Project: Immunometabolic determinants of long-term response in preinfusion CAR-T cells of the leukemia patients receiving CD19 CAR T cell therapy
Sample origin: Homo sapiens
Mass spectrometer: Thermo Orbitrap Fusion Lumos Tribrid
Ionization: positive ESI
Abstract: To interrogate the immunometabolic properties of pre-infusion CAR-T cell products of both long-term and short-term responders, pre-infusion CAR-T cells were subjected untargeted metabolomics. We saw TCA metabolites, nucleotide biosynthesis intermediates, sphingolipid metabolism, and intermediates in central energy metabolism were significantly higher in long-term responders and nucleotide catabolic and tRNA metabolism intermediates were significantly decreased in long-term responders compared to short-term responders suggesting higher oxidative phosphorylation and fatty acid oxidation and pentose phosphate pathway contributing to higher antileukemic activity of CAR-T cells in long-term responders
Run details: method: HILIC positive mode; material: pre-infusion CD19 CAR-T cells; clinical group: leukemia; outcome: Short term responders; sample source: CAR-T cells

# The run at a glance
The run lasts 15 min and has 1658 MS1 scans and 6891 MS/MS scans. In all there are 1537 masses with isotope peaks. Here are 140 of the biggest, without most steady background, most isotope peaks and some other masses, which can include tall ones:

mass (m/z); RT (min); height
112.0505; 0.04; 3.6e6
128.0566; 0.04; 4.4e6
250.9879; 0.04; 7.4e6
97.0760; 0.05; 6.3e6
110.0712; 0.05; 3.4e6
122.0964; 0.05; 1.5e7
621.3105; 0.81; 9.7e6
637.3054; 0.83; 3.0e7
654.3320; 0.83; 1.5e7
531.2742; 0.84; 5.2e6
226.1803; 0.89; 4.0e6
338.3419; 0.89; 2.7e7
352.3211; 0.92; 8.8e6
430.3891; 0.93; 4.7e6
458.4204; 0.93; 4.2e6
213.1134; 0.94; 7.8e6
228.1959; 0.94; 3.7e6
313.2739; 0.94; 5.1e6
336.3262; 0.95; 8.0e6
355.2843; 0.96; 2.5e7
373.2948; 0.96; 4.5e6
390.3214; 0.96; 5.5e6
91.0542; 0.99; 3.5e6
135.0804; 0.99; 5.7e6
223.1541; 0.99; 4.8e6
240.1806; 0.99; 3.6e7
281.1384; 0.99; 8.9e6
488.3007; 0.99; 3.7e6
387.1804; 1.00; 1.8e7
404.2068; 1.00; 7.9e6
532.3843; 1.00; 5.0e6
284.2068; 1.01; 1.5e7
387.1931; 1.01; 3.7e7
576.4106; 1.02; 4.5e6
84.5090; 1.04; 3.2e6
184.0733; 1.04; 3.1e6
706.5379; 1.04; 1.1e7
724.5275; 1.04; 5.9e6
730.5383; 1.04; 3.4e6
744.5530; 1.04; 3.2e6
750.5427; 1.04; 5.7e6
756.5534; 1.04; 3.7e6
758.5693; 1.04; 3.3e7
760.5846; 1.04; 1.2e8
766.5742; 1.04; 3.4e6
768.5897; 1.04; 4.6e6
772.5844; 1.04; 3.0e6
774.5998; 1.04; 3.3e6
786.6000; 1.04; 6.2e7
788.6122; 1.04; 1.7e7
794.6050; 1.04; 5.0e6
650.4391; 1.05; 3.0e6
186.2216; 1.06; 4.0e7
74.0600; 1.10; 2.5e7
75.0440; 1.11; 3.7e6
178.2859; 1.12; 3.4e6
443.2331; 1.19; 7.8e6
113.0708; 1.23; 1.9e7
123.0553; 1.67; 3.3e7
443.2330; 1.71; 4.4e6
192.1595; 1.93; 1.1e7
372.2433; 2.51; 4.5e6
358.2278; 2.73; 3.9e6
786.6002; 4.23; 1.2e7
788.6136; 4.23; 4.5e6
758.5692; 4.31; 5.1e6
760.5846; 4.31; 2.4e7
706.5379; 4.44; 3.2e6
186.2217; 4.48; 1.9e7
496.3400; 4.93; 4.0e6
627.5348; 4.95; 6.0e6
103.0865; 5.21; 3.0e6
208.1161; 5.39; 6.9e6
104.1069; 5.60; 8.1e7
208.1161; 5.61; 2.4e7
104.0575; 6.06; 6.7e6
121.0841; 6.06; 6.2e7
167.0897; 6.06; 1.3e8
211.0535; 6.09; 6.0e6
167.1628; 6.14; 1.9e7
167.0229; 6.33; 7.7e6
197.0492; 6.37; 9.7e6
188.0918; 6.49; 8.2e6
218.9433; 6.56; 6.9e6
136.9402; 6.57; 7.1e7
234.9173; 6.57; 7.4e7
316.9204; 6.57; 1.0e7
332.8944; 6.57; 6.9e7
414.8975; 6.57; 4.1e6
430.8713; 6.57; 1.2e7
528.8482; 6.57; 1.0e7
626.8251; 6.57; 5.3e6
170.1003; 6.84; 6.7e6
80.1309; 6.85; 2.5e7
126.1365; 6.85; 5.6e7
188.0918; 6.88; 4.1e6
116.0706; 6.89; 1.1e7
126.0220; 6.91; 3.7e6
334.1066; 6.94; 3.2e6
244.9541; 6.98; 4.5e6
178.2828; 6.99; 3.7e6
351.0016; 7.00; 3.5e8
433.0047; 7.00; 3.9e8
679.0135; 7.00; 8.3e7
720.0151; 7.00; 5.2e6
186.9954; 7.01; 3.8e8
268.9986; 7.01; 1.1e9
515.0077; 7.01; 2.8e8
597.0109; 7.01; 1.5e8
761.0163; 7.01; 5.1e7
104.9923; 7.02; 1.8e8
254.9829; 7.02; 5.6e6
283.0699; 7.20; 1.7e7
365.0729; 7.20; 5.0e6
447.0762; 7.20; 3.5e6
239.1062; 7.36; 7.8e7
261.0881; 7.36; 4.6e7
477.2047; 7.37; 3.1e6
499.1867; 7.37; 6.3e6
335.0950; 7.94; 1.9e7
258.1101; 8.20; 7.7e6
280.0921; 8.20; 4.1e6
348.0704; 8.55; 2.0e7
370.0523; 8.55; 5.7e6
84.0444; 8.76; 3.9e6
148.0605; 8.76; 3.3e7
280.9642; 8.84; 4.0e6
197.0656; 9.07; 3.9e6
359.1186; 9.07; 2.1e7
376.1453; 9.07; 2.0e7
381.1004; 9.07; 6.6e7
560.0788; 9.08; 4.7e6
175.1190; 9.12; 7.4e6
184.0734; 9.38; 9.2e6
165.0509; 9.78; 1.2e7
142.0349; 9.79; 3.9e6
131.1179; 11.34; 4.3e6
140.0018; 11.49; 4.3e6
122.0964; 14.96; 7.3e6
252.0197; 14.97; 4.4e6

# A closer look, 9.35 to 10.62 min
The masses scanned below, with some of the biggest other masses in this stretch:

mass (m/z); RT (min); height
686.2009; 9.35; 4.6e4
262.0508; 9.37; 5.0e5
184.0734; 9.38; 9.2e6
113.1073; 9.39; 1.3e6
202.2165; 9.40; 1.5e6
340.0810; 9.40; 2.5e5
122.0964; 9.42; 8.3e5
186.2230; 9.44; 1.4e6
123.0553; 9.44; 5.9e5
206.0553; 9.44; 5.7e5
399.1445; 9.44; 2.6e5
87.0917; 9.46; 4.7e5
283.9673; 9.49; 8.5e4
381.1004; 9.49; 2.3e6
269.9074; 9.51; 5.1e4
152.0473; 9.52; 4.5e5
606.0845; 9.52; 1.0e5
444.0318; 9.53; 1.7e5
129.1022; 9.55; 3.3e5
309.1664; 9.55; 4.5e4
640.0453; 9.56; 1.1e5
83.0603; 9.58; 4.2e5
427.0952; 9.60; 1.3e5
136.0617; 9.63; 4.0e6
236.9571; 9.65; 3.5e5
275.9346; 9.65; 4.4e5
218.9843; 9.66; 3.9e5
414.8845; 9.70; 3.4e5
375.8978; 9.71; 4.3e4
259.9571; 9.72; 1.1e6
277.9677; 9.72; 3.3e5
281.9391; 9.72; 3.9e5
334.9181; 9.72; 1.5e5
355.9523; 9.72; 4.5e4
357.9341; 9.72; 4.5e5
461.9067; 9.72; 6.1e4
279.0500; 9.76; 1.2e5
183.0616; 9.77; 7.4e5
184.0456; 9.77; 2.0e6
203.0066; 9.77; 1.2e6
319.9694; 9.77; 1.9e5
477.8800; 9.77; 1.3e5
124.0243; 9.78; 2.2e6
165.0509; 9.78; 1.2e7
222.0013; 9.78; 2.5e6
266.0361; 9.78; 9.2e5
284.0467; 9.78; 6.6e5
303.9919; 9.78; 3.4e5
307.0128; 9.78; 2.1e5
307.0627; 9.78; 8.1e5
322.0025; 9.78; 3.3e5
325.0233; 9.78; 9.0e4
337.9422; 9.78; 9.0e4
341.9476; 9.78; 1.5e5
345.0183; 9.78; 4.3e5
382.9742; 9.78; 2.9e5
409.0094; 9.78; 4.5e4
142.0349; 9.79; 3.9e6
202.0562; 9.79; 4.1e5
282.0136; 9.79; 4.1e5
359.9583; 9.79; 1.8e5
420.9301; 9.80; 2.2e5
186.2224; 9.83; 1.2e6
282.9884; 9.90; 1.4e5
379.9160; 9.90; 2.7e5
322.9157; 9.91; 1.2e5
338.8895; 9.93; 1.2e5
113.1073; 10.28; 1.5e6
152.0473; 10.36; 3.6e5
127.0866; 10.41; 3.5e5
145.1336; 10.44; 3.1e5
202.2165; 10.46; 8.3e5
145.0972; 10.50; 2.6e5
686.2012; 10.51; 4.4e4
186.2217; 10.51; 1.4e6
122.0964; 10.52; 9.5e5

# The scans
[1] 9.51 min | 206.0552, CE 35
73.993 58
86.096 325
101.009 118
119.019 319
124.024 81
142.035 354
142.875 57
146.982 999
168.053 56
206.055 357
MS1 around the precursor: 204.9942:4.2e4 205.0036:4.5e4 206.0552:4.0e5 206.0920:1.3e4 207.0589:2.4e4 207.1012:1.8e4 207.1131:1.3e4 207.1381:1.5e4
[M+Na]+ of C5H14NO4P, probably Phosphocholine, C[N+](C)(C)CCOP(=O)([O-])O.
Candidates for C5H14NO4P [M+Na]+, with the chance of each:
  Phosphocholine, C[N+](C)(C)CCOP(=O)([O-])O 82%
  other 18%
Peak assignments:
  86.096 = C5H12N+ (loss of H2NaO4P)
  146.982 = C2H5NaO4P+ (loss of C3H9N)
  206.055 = C5H14NNaO4P+ (precursor)

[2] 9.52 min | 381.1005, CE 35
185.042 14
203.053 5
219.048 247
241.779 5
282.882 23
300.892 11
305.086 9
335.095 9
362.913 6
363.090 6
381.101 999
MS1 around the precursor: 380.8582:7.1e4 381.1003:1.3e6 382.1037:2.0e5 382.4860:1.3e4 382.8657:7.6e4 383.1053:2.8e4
Putatively Lactobionic acid (C12H22O12, [M+Na]+): O=C(O)C(O)C(O)C(OC1OC(CO)C(O)C(O)C1O)C(O)CO A positional isomer or stereoisomer could give the same spectrum.
Peak assignments:
  185.042 = C6H10NaO5+ (loss of C6H12O7)
  203.053 = C6H12NaO6+ (loss of C6H10O6)
  219.048 = C6H12NaO7+ (loss of C6H10O5)
  335.095 = C11H20NaO10+ (loss of CH2O2)
  363.090 = C12H20NaO11+ (loss of H2O)
  381.101 = C12H22NaO12+ (precursor)

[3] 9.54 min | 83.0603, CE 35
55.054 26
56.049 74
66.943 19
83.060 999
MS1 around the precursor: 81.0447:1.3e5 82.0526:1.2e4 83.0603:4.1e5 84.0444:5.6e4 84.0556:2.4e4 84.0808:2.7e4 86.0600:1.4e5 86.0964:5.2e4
The ion is C4H7N2+. Possibly formed in the source.
Peak assignments:
  56.049 = C3H6N+ (loss of HCN)
  83.060 = C4H7N2+ (precursor)

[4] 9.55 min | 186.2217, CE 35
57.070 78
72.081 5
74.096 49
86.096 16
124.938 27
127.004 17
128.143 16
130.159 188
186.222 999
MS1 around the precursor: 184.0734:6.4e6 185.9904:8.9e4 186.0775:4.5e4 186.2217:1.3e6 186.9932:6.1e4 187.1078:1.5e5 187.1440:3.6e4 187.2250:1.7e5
Putatively Tributylamine (C12H27N, [M+H]+): CCCCN(CCCC)CCCC.
Peak assignments:
  57.070 = C4H9+ (piece *CCCC)
  72.081 = C4H10N+ (loss of C8H18)
  74.096 = C4H12N+ (loss of C8H16)
  86.096 = C5H12N+ (loss of C7H16)
  128.143 = C8H18N+ (piece *N(CCCC)CCCC)
  130.159 = C8H20N+ (piece *N(CCCC)CCCC)
  186.222 = C12H28N+ (precursor)

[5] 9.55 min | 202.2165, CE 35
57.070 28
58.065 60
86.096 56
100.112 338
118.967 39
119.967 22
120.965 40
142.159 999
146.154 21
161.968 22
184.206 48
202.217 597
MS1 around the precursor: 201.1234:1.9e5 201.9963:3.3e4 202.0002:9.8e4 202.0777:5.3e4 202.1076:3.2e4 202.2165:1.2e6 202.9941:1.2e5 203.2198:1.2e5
C12H28NO+; most likely C12H27NO as [M+H]+. No structure assigned.
Candidates for C12H27NO [M+H]+, with the chance of each:
  4-(dibutylamino)butan-2-ol, CCCCN(CCCC)CCC(C)O (in silico) 15%
  other 85%
Peak assignments:
  58.065 = C3H8N+ (loss of C9H20O)
  86.096 = C5H12N+ (loss of C7H16O)
  100.112 = C6H14N+ (loss of C6H14O)
  142.159 = C9H20N+ (loss of C3H8O)
  184.206 = C12H26N+ (loss of H2O)
  202.217 = C12H28NO+ (precursor)

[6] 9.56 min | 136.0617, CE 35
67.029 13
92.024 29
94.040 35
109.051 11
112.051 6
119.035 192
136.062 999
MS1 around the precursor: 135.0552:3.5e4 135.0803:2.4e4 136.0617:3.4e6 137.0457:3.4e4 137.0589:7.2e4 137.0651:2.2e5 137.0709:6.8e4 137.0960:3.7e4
Putatively Adenine (C5H5N5, [M+H]+): Nc1ncnc2[nH]cnc12.
Peak assignments:
  67.029 = C3H3N2+ (loss of C2H3N3)
  92.024 = C4H2N3+ (loss of CH4N2)
  94.040 = C4H4N3+ (loss of CH2N2)
  109.051 = C4H5N4+ (loss of HCN)
  119.035 = C5H3N4+ (loss of NH3)
  136.062 = C5H6N5+ (precursor)

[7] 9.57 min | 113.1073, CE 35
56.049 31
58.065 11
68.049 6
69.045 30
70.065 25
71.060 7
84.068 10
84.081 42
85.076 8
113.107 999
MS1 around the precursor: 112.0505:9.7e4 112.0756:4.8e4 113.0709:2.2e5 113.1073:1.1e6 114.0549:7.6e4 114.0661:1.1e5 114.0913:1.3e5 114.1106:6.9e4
C6H12N2, [M+H]+: 1,4-Diazabicyclo[2.2.2]octane or an isomer (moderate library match). C1CN2CCN1CC2.
Peak assignments:
  56.049 = C3H6N+ (loss of C3H7N)
  58.065 = C3H8N+ (loss of C3H5N)
  70.065 = C4H8N+ (loss of C2H5N)
  84.081 = C5H10N+ (loss of CH3N)
  113.107 = C6H13N2+ (precursor)

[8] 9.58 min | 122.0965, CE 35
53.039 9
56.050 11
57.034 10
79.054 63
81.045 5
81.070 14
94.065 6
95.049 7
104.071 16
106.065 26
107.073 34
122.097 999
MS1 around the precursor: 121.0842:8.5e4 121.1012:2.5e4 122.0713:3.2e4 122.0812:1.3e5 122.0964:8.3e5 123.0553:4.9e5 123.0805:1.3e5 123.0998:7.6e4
C8H12N+; most likely C8H11N as [M+H]+. No structure assigned. Class: Pyridines and derivatives.
Candidates for C8H11N [M+H]+, with the chance of each:
  2,4,6-Trimethylpyridine, Cc1cc(C)nc(C)c1 41%
  2,3,6-trimethylpyridine, Cc1ccc(C)c(C)n1 6%
  other 53%
Peak assignments:
  53.039 = C4H5+ (loss of C4H7N)
  56.050 = C3H6N+ (loss of C5H6)
  79.054 = C6H7+ (loss of C2H5N)
  81.070 = C6H9+ (loss of C2H3N)
  94.065 = C6H8N+ (loss of C2H4)
  106.065 = C7H8N+ (loss of CH4)
  107.073 = C7H9N+•
  122.097 = C8H12N+ (precursor)

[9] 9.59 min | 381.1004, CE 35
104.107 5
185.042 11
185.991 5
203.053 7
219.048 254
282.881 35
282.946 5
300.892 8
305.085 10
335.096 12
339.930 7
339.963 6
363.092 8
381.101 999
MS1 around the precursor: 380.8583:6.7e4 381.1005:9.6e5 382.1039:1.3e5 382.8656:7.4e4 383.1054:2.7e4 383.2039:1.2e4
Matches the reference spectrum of Lactobionic acid. Formula C12H22O12, ion [M+Na]+, structure O=C(O)C(O)C(O)C(OC1OC(CO)C(O)C(O)C1O)C(O)CO. Regioisomers cannot be ruled out by MS2.
Peak assignments:
  185.042 = C6H10NaO5+ (loss of C6H12O7)
  203.053 = C6H12NaO6+ (loss of C6H10O6)
  219.048 = C6H12NaO7+ (loss of C6H10O5)
  305.085 = C10H18NaO9+ (loss of C2H4O3)
  335.096 = C11H20NaO10+ (loss of CH2O2)
  381.101 = C12H22NaO12+ (precursor)

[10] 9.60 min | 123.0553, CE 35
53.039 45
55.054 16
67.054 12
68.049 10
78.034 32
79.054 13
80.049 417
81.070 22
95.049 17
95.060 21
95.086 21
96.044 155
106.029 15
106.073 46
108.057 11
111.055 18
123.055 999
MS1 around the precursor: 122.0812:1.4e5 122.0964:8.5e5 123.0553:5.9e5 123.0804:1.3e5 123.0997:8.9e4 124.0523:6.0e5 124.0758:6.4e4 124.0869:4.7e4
[M+H]+, C6H6N2O, NC(=O)c1cccnc1, Nicotinamide [level 2].
Peak assignments:
  53.039 = C4H5+ (loss of C2H2N2O)
  68.049 = C4H6N+ (loss of C2HNO)
  78.034 = C5H4N+ (loss of CH3NO)
  80.049 = C5H6N+ (loss of HNCO)
  96.044 = C5H6NO+ (loss of HCN)
  106.029 = C6H4NO+ (loss of NH3)
  123.055 = C6H7N2O+ (precursor)

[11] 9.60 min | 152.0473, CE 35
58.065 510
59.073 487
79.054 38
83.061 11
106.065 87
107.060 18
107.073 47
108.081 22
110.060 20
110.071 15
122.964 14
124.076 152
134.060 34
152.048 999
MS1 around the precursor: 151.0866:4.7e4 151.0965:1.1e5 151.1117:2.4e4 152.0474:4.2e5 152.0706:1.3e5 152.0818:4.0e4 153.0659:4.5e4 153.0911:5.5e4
The ion is C6H11KNO+. This ion alone may not settle the call.
Peak assignments:
  58.065 = C3H8N+ (loss of C3H3KO)
  79.054 = C6H7+
  152.048 = C6H11KNO+ (precursor)

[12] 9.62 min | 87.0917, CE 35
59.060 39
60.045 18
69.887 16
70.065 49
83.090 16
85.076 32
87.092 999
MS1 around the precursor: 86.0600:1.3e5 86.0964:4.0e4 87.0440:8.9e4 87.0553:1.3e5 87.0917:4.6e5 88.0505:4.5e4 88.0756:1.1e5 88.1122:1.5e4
The ion is C4H11N2+.
Peak assignments:
  59.060 = C2H7N2+ (loss of C2H4)
  70.065 = C4H8N+ (loss of NH3)
  87.092 = C4H11N2+ (precursor)

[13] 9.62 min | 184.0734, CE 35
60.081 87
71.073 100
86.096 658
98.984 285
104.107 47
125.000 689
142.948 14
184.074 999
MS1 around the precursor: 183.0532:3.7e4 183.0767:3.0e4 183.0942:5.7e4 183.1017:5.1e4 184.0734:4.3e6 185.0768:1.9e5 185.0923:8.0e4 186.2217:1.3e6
Elutes with scan 1, and together they fit one molecule, C5H14NO4P, as [M+Na]+ there and [M+H]+ here. So this ion is probably C5H15NO4P+.
Peak assignments:
  60.081 = C3H10N+ (loss of C2H5O4P)
  86.096 = C5H12N+ (loss of H3PO4)
  98.984 = H4O4P+ (loss of C5H11N)
  104.107 = C5H14NO+ (loss of HPO3)
  125.000 = C2H6O4P+ (loss of C3H9N)
  184.074 = C5H15NO4P+ (precursor)

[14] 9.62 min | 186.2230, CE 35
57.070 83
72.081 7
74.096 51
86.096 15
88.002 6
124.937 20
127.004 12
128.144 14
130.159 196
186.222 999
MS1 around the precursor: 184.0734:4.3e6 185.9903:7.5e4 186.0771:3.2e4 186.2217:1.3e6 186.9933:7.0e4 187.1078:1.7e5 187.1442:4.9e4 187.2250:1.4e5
The ion is C12H28N+. Class: Organonitrogen compounds.
Peak assignments:
  57.070 = C4H9+ (loss of C8H19N)
  74.096 = C4H12N+ (loss of C8H16)
  86.096 = C5H12N+ (loss of C7H16)
  128.144 = C8H18N+ (loss of C4H10)
  130.159 = C8H20N+ (loss of C4H8)
  186.222 = C12H28N+ (precursor)

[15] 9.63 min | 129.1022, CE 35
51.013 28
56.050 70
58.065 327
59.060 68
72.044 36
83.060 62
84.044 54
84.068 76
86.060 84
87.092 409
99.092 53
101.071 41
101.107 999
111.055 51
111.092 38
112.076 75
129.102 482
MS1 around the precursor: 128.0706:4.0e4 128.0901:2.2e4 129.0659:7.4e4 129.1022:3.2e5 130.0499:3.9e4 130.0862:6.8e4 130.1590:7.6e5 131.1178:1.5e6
The ion is C6H13N2O+.
Peak assignments:
  56.050 = C3H6N+ (loss of C3H7NO)
  58.065 = C3H8N+ (loss of C3H5NO)
  59.060 = C2H7N2+ (loss of C4H6O)
  83.060 = C4H7N2+ (loss of C2H6O)
  84.044 = C4H6NO+ (loss of C2H7N)
  86.060 = C4H8NO+ (loss of C2H5N)
  87.092 = C4H11N2+ (loss of C2H2O)
  99.092 = C5H11N2+ (loss of CH2O)
  101.071 = C4H9N2O+ (loss of C2H4)
  101.107 = C5H13N2+ (loss of CO)
  112.076 = C6H10NO+ (loss of NH3)
  129.102 = C6H13N2O+ (precursor)

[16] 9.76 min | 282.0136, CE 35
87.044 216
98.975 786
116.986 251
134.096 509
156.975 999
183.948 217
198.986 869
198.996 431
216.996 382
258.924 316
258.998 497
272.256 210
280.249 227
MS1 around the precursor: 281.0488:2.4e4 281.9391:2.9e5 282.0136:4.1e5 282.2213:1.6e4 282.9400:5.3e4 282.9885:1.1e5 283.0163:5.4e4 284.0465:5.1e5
Formula: undetermined. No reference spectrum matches.

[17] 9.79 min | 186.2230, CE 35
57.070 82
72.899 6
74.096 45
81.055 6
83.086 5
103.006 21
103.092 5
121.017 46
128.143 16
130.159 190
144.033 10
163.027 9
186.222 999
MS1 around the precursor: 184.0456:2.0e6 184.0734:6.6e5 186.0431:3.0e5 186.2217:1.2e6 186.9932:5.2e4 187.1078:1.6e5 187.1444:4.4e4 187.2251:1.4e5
By mass alone: 130.159 C8H20N+, 128.143 C8H18N+, 74.096 C4H12N+, 57.070 C4H9+. Formula: undetermined. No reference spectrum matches.

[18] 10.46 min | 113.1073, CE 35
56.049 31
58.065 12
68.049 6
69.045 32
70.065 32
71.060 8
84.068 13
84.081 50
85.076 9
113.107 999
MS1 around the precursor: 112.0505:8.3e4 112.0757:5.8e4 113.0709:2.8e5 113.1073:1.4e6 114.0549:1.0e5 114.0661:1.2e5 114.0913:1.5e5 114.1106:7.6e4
[M+H]+ of C6H12N2. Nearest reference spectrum 1,4-Diazabicyclo[2.2.2]octane, C1CN2CCN1CC2; the fit is partial, so an isomer is as likely.
Peak assignments:
  56.049 = C3H6N+ (loss of C3H7N)
  58.065 = C3H8N+ (loss of C3H5N)
  70.065 = C4H8N+ (loss of C2H5N)
  84.081 = C5H10N+ (loss of CH3N)
  113.107 = C6H13N2+ (precursor)

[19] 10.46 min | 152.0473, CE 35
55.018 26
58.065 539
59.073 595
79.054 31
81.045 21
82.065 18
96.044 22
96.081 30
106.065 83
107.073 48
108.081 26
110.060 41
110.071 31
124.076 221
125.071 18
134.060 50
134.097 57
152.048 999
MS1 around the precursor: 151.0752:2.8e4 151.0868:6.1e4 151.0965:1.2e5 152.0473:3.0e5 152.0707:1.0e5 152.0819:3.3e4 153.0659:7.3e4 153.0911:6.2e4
The ion is C6H11KNO+. This ion alone may not settle the call.
Peak assignments:
  55.018 = C3H3O+ (loss of C3H8KN)
  58.065 = C3H8N+ (loss of C3H3KO)
  79.054 = C6H7+
  96.081 = C6H10N+ (loss of HKO)
  152.048 = C6H11KNO+ (precursor)

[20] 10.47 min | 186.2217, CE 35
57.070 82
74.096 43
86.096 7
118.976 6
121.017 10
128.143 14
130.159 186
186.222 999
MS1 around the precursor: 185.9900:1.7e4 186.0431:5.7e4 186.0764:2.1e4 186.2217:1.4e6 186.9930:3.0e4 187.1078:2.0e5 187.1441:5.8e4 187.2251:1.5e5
Putatively Tributylamine (C12H27N, [M+H]+): CCCCN(CCCC)CCCC.
Peak assignments:
  57.070 = C4H9+ (piece *CCCC)
  74.096 = C4H12N+ (loss of C8H16)
  86.096 = C5H12N+ (loss of C7H16)
  128.143 = C8H18N+ (piece *N(CCCC)CCCC)
  130.159 = C8H20N+ (piece *N(CCCC)CCCC)
  186.222 = C12H28N+ (precursor)

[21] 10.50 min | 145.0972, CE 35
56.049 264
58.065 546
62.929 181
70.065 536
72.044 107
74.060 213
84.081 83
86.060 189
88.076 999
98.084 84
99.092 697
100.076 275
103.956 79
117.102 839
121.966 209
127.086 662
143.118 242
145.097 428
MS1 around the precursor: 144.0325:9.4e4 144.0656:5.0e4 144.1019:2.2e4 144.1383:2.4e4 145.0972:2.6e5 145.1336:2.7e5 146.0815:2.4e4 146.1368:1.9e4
C6H13N2O2+; most likely C6H12N2O2 as [M+H]+. No structure assigned.
Candidates for C6H12N2O2 [M+H]+, with the chance of each:
  1-(2-hydroxyethyl)piperazin-2-one, O=C1CNCCN1CCO 34%
  4-(2-hydroxyethyl)piperazin-2-one, O=C1CN(CCO)CCN1 10%
  other 56%
Peak assignments:
  56.049 = C3H6N+ (loss of C3H7NO2)
  58.065 = C3H8N+ (loss of C3H5NO2)
  70.065 = C4H8N+ (loss of C2H5NO2)
  72.044 = C3H6NO+ (loss of C3H7NO)
  74.060 = C3H8NO+ (loss of C3H5NO)
  84.081 = C5H10N+ (loss of CH3NO2)
  86.060 = C4H8NO+ (loss of C2H5NO)
  88.076 = C4H10NO+ (loss of C2H3NO)
  99.092 = C5H11N2+ (loss of CH2O2)
  100.076 = C5H10NO+ (loss of CH3NO)
  117.102 = C5H13N2O+ (loss of CO)
  127.086 = C6H11N2O+ (loss of H2O)
  145.097 = C6H13N2O2+ (precursor)

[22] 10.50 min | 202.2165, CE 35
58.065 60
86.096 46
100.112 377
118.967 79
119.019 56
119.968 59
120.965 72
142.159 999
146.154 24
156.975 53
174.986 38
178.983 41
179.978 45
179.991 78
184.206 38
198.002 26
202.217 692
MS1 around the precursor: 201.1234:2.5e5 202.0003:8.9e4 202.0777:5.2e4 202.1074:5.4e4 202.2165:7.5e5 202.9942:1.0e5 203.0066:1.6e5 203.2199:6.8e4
C12H28NO+; most likely C12H27NO as [M+H]+. No structure assigned. Class: Organonitrogen compounds.
Candidates for C12H27NO [M+H]+, with the chance of each:
  4-(dibutylamino)butan-2-ol, CCCCN(CCCC)CCC(C)O (in silico) 15%
  other 85%
Peak assignments:
  58.065 = C3H8N+ (loss of C9H20O)
  86.096 = C5H12N+ (loss of C7H16O)
  100.112 = C6H14N+ (loss of C6H14O)
  142.159 = C9H20N+ (loss of C3H8O)
  202.217 = C12H28NO+ (precursor)

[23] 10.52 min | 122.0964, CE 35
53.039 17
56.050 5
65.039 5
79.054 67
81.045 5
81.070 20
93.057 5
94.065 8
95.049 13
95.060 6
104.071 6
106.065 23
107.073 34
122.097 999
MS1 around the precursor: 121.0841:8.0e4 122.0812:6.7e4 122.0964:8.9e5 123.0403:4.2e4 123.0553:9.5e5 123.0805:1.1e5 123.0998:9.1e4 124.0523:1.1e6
C8H12N+; most likely C8H11N as [M+H]+. No structure assigned. Class: Pyridines and derivatives.
Candidates for C8H11N [M+H]+, with the chance of each:
  2,4,6-Trimethylpyridine, Cc1cc(C)nc(C)c1 41%
  2,3,6-trimethylpyridine, Cc1ccc(C)c(C)n1 6%
  other 53%
Peak assignments:
  53.039 = C4H5+ (loss of C4H7N)
  56.050 = C3H6N+ (loss of C5H6)
  65.039 = C5H5+ (loss of C3H7N)
  79.054 = C6H7+ (loss of C2H5N)
  81.070 = C6H9+ (loss of C2H3N)
  94.065 = C6H8N+ (loss of C2H4)
  106.065 = C7H8N+ (loss of CH4)
  107.073 = C7H9N+•
  122.097 = C8H12N+ (precursor)

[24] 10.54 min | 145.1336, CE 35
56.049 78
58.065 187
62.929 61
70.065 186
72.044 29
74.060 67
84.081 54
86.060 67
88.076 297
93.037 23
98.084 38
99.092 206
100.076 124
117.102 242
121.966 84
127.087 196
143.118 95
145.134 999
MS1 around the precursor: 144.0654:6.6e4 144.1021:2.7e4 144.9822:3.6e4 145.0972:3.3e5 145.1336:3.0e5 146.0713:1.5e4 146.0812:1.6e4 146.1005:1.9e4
C7H17N2O+; most likely C7H16N2O as [M+H]+. No structure assigned.
Candidates for C7H16N2O [M+H]+, with the chance of each:
  2-(4-methylpiperazin-1-yl)ethanol, CN1CCN(CCO)CC1 50%
  2-(1,4-diazepan-1-yl)ethanol, OCCN1CCCNCC1 9%
  other 41%
Peak assignments:
  56.049 = C3H6N+ (loss of C4H11NO)
  58.065 = C3H8N+ (loss of C4H9NO)
  70.065 = C4H8N+ (loss of C3H9NO)
  72.044 = C3H6NO+ (loss of C4H11N)
  74.060 = C3H8NO+ (loss of C4H9N)
  84.081 = C5H10N+ (loss of C2H7NO)
  86.060 = C4H8NO+ (loss of C3H9N)
  88.076 = C4H10NO+ (loss of C3H7N)
  99.092 = C5H11N2+ (loss of C2H6O)
  100.076 = C5H10NO+ (loss of C2H7N)
  117.102 = C5H13N2O+ (loss of C2H4)
  145.134 = C7H17N2O+ (precursor)

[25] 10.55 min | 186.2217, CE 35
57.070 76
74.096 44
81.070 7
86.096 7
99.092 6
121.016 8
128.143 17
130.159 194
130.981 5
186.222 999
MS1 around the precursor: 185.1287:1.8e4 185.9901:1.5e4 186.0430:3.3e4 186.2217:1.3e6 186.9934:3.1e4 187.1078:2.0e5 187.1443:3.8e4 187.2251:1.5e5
Putatively Tributylamine (C12H27N, [M+H]+): CCCCN(CCCC)CCCC.
Peak assignments:
  57.070 = C4H9+ (piece *CCCC)
  74.096 = C4H12N+ (loss of C8H16)
  86.096 = C5H12N+ (loss of C7H16)
  128.143 = C8H18N+ (piece *N(CCCC)CCCC)
  130.159 = C8H20N+ (piece *N(CCCC)CCCC)
  186.222 = C12H28N+ (precursor)

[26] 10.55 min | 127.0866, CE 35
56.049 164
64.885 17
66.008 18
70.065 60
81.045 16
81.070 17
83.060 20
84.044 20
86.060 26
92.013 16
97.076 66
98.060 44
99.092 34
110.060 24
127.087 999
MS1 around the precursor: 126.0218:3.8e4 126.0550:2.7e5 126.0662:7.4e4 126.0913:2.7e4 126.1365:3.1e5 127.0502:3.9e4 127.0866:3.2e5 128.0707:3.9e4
The ion is C6H11N2O+. Possibly formed in the source.
Peak assignments:
  56.049 = C3H6N+ (loss of C3H5NO)
  70.065 = C4H8N+ (loss of C2H3NO)
  81.045 = C4H5N2+ (loss of C2H6O)
  83.060 = C4H7N2+ (loss of C2H4O)
  84.044 = C4H6NO+ (loss of C2H5N)
  86.060 = C4H8NO+ (loss of C2H3N)
  97.076 = C5H9N2+ (loss of CH2O)
  98.060 = C5H8NO+ (loss of CH3N)
  99.092 = C5H11N2+ (loss of CO)
  110.060 = C6H8NO+ (loss of NH3)
  127.087 = C6H11N2O+ (precursor)

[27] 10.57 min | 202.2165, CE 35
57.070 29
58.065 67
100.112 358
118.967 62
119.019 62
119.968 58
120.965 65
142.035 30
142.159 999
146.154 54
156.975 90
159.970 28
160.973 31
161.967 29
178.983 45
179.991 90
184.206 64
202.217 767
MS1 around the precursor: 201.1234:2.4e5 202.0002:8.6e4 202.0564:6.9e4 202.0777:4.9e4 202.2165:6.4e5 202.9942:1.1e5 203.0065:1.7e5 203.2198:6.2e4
C12H28NO+; most likely C12H27NO as [M+H]+. No structure assigned. Class: Organonitrogen compounds.
Candidates for C12H27NO [M+H]+, with the chance of each:
  4-(dibutylamino)butan-2-ol, CCCCN(CCCC)CCC(C)O (in silico) 15%
  other 85%
Peak assignments:
  58.065 = C3H8N+ (loss of C9H20O)
  100.112 = C6H14N+ (loss of C6H14O)
  142.159 = C9H20N+ (loss of C3H8O)
  146.154 = C8H20NO+ (loss of C4H8)
  184.206 = C12H26N+ (loss of H2O)
  202.217 = C12H28NO+ (precursor)

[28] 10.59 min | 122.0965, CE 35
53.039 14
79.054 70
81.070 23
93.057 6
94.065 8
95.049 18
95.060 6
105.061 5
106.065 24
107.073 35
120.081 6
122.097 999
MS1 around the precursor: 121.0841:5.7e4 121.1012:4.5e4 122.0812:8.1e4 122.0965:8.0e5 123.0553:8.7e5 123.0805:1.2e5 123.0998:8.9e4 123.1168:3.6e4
The ion is C8H12N+.
Peak assignments:
  53.039 = C4H5+ (loss of C4H7N)
  79.054 = C6H7+ (loss of C2H5N)
  81.070 = C6H9+ (loss of C2H3N)
  94.065 = C6H8N+ (loss of C2H4)
  106.065 = C7H8N+ (loss of CH4)
  107.073 = C7H9N+•
  122.097 = C8H12N+ (precursor)

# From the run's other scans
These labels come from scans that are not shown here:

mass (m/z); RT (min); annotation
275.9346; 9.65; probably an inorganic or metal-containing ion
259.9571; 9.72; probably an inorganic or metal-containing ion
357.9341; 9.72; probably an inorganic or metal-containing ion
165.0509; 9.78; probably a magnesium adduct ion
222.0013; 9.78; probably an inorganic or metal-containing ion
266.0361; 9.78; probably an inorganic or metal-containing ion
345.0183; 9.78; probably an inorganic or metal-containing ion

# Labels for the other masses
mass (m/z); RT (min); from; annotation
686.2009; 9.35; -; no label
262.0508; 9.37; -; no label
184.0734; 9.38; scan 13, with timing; probably [M+H]+ of the molecule that gives 206.0553 (likely Phosphocholine)
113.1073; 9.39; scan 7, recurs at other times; tentatively 1,4-Diazabicyclo[2.2.2]octane or an isomer, C6H12N2 [M+H]+, usually a lab contaminant (perhaps background, or a peak's tail)
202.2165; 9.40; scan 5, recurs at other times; probably C12H27NO [M+H]+ (perhaps background, or a peak's tail)
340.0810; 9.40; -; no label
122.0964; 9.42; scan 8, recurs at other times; probably C8H11N [M+H]+ (perhaps background, or a peak's tail)
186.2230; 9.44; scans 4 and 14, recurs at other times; putatively Tributylamine, C12H27N [M+H]+, usually a lab contaminant (perhaps background, or a peak's tail)
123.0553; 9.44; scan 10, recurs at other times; putatively Nicotinamide, C6H6N2O [M+H]+ (perhaps background, or a peak's tail)
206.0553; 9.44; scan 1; likely Phosphocholine, C5H14NO4P [M+Na]+
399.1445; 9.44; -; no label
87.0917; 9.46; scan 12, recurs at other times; C4H11N2+ (perhaps background, or a peak's tail)
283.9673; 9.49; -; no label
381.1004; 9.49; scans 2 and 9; putatively Lactobionic acid or an isomer, C12H22O12 [M+Na]+
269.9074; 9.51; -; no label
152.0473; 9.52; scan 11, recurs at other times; probably C6H11KNO+ (perhaps background, or a peak's tail)
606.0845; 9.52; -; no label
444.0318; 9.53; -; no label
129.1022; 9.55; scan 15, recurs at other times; C6H13N2O+ (perhaps background, or a peak's tail)
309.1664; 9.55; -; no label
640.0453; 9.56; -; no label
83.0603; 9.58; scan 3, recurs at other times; C4H7N2+ (perhaps background, or a peak's tail)
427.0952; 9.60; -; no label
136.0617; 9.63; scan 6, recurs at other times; putatively Adenine, C5H5N5 [M+H]+ (perhaps background, or a peak's tail)
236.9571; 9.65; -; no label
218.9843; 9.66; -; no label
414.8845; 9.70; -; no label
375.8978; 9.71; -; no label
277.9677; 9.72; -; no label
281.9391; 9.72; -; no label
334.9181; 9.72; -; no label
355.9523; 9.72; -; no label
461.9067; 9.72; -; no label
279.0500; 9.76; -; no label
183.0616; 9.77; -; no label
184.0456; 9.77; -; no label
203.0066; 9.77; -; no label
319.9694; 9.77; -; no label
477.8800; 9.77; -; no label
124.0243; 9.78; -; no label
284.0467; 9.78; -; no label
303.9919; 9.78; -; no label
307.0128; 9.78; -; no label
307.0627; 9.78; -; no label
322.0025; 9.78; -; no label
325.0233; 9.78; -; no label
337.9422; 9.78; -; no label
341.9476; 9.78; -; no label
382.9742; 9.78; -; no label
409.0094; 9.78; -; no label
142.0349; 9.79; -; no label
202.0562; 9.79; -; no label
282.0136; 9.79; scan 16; no label
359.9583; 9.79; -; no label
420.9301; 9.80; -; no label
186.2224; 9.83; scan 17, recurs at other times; no label (perhaps background, or a peak's tail)
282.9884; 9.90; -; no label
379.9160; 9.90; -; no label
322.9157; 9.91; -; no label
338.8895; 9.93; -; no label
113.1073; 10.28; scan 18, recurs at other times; tentatively 1,4-Diazabicyclo[2.2.2]octane or an isomer, C6H12N2 [M+H]+, usually a lab contaminant (perhaps background, or a peak's tail)
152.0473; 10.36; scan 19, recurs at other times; probably C6H11KNO+ (perhaps background, or a peak's tail)
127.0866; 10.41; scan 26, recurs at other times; C6H11N2O+ (perhaps background, or a peak's tail)
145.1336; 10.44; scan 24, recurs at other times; probably C7H16N2O [M+H]+ (perhaps background, or a peak's tail)
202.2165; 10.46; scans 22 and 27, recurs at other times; probably C12H27NO [M+H]+ (perhaps background, or a peak's tail)
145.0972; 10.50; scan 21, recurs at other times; probably C6H12N2O2 [M+H]+ (perhaps background, or a peak's tail)
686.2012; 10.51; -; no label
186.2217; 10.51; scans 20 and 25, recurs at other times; putatively Tributylamine, C12H27N [M+H]+, usually a lab contaminant (perhaps background, or a peak's tail)
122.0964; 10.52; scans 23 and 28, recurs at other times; probably C8H11N [M+H]+ (perhaps background, or a peak's tail)

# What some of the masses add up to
- At 9.44 min, 2 masses probably come from one molecule, likely Phosphocholine (C5H14NO4P): 206.0553 [M+Na]+ and 184.0734 [M+H]+.